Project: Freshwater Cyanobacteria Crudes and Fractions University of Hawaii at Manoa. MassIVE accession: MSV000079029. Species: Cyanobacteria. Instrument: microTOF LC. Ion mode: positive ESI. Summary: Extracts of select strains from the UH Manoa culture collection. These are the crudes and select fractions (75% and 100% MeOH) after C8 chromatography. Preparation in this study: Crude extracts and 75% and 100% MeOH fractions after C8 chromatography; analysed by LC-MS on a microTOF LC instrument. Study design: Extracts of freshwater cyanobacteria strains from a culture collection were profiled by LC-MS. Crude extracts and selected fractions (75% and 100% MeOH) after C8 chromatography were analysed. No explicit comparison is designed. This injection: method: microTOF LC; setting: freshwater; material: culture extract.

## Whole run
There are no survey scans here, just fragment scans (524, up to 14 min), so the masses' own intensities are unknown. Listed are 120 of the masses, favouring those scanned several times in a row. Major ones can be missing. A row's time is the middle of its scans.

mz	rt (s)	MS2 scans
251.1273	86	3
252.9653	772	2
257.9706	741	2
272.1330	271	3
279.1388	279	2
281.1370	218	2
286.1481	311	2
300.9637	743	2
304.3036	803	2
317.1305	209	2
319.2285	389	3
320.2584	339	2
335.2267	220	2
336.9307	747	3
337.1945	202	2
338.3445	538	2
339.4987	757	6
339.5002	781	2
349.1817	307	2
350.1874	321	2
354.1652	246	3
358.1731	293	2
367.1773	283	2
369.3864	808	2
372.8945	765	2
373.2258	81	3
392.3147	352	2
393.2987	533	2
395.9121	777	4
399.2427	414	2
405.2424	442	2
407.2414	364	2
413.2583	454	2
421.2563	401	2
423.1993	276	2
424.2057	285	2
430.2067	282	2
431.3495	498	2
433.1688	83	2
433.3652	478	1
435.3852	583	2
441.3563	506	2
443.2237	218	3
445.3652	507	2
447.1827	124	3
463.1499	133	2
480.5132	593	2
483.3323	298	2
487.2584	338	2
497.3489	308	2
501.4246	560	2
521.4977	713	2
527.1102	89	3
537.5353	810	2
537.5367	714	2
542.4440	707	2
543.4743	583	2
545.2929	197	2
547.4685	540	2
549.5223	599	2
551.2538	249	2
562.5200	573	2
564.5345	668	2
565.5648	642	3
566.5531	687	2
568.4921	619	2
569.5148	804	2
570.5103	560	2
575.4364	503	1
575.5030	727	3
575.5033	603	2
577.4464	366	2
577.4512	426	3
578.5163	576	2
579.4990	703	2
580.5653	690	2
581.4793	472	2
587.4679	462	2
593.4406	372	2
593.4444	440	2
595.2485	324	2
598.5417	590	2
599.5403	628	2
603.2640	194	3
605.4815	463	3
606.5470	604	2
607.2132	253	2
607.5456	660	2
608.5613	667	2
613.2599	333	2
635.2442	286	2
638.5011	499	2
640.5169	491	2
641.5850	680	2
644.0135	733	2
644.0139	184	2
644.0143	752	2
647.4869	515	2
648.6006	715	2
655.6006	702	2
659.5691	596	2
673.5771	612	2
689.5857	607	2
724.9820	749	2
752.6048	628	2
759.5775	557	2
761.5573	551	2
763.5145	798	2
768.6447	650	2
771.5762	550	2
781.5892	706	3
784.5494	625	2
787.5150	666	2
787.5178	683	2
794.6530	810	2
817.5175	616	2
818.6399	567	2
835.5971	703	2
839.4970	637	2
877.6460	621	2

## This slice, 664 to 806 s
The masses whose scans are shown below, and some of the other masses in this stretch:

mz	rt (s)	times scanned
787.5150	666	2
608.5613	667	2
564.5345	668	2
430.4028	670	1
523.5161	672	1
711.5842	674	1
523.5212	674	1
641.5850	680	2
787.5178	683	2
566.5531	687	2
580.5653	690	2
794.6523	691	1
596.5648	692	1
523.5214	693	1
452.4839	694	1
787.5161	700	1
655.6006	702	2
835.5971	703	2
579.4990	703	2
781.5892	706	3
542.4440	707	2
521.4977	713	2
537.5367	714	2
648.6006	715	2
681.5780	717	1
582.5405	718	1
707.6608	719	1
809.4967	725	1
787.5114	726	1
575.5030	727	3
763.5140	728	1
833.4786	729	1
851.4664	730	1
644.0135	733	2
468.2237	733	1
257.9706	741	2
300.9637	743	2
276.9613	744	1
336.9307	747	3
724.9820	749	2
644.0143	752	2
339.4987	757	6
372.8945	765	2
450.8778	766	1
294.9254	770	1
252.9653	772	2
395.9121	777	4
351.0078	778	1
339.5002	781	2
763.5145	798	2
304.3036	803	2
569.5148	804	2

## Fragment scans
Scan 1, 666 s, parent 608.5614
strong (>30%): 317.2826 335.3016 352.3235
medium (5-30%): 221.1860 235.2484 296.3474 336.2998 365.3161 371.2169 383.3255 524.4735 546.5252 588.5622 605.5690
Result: Tentative composition C38H74NO4+.

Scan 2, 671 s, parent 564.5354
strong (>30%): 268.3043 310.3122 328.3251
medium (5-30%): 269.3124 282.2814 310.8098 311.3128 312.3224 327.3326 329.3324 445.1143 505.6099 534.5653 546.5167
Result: Tentative composition C36H70NO3+. Some main peaks are unassigned, so the spectrum may be mixed.

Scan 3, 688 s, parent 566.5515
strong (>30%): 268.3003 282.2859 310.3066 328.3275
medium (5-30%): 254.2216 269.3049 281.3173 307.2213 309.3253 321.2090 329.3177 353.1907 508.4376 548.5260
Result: Tentative composition C36H72NO3+. Some main peaks are unassigned, so the spectrum may be mixed.

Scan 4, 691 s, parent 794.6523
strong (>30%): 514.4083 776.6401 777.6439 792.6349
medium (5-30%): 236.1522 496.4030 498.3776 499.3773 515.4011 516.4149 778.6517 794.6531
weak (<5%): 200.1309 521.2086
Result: Tentative composition C47H88NO8+.

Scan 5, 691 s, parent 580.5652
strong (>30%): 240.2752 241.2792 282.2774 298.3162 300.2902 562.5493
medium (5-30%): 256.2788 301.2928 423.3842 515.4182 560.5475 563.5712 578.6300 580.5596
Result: Tentative composition C37H74NO3+. Some main peaks are unassigned, so the spectrum may be mixed.

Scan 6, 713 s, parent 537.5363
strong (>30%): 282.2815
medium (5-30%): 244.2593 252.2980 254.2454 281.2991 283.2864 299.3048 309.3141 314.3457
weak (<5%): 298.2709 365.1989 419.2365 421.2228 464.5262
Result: Tentative composition C34H69N2O2+.

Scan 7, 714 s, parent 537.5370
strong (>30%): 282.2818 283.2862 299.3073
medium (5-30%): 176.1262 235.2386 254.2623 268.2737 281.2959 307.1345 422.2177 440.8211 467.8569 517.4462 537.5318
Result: Tentative composition C34H69N2O2+.

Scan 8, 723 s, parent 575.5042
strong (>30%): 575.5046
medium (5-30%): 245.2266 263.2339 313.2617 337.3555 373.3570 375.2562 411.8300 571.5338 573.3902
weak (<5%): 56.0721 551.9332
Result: Tentative composition C37H67O4+.

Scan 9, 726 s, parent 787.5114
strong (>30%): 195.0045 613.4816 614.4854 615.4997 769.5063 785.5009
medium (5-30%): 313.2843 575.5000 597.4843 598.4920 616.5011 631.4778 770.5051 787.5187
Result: Tentative composition C42H76O11P+.
Annotated peaks:
  195.0045 C5H8O6P+
  597.4843 C32H70O7P+
  615.4997 C39H67O5+
  787.5187 precursor

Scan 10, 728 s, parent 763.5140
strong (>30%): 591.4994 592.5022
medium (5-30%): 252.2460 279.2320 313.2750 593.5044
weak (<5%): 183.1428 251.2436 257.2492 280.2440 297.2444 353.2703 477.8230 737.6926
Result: Tentative composition C40H76O11P+.
Annotated peaks:
  279.2320 C18H31O2+
  591.4994 C37H67O5+

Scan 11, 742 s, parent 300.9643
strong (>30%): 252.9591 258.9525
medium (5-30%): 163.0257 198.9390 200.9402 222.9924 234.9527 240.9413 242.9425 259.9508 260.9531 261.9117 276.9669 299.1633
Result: Likely inorganic or metal-containing ion.

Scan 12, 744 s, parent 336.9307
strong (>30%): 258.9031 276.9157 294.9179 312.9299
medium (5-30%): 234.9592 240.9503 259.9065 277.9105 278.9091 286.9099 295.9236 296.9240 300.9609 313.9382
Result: Likely inorganic or metal-containing ion.

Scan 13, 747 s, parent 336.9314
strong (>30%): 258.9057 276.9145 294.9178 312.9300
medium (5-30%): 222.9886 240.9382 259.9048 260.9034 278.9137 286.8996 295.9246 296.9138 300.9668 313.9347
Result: Likely inorganic or metal-containing ion.

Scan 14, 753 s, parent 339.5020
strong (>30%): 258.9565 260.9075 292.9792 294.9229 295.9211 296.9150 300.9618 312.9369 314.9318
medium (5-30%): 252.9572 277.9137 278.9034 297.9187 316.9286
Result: Likely inorganic or metal-containing ion.

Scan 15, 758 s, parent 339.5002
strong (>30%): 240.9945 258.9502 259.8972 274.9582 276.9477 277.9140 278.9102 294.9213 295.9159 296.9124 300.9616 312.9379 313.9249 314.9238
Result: Likely inorganic or metal-containing ion.

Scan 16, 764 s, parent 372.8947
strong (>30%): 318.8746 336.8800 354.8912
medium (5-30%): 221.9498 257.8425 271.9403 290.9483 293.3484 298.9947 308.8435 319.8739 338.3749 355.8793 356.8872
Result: Likely inorganic or metal-containing ion.

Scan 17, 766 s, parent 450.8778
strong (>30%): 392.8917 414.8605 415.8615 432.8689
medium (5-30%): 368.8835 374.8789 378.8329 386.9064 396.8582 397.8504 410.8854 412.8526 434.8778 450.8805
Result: Likely inorganic or metal-containing ion.

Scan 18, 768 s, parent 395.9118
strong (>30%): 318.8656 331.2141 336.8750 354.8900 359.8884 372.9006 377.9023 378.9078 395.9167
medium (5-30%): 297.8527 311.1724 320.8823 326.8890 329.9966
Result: Likely inorganic or metal-containing ion.

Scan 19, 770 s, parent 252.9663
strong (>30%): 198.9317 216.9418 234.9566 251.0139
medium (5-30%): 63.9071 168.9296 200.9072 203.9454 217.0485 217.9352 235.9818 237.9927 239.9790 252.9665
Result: Likely inorganic or metal-containing ion.

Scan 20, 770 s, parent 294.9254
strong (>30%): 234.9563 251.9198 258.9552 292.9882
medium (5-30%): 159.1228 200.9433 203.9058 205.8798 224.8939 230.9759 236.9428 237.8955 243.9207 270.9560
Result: Likely inorganic or metal-containing ion.

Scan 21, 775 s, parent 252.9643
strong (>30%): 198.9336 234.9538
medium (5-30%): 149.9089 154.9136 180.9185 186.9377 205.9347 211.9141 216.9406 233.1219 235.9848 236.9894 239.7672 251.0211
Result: Likely inorganic or metal-containing ion.

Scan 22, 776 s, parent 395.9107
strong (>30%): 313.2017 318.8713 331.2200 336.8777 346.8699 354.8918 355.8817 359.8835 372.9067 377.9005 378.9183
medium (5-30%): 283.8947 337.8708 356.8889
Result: Likely inorganic or metal-containing ion.

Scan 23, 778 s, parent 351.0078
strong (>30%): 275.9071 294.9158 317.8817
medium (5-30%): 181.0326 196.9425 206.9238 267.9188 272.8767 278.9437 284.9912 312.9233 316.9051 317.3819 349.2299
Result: Likely inorganic or metal-containing ion.

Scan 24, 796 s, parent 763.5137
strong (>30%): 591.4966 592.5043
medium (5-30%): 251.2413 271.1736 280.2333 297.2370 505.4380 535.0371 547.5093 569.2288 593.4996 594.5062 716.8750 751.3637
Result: Tentative composition C40H76O11P+.

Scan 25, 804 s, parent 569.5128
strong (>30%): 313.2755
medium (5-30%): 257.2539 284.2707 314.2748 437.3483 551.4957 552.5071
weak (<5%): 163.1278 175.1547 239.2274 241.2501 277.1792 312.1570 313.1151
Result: Composition C35H69O5+; not identified further.

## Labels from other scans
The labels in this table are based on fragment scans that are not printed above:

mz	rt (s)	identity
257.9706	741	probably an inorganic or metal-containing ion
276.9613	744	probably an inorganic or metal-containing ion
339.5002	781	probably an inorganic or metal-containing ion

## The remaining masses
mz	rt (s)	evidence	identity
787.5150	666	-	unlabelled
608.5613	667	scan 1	tentatively C38H74NO4+
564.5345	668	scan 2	tentatively C36H70NO3+ (the spectrum may be mixed)
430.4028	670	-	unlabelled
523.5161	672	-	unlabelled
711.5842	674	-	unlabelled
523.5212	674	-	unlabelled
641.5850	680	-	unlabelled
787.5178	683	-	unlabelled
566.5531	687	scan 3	tentatively C36H72NO3+ (the spectrum may be mixed)
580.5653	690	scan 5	tentatively C37H74NO3+ (the spectrum may be mixed)
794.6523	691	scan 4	tentatively C47H88NO8+
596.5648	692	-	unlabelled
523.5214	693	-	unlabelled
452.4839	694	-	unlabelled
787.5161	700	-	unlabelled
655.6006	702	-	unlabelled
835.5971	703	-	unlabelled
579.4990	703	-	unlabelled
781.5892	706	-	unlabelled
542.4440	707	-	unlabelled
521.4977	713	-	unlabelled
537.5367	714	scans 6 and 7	tentatively C34H69N2O2+
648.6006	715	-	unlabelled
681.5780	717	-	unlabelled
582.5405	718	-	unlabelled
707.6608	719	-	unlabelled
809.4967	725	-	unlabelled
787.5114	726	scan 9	tentatively C42H76O11P+
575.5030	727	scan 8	tentatively C37H67O4+
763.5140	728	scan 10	tentatively C40H76O11P+
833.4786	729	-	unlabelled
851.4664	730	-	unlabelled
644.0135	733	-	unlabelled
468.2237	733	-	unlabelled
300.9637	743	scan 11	probably an inorganic or metal-containing ion
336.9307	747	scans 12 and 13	probably an inorganic or metal-containing ion
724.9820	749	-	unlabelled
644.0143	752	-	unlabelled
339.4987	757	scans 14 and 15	probably an inorganic or metal-containing ion
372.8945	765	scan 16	probably an inorganic or metal-containing ion
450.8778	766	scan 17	probably an inorganic or metal-containing ion
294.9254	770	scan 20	probably an inorganic or metal-containing ion
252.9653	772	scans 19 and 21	probably an inorganic or metal-containing ion
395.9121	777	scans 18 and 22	probably an inorganic or metal-containing ion
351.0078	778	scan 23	probably an inorganic or metal-containing ion
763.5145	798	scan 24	tentatively C40H76O11P+
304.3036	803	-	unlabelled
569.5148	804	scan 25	probably C35H69O5+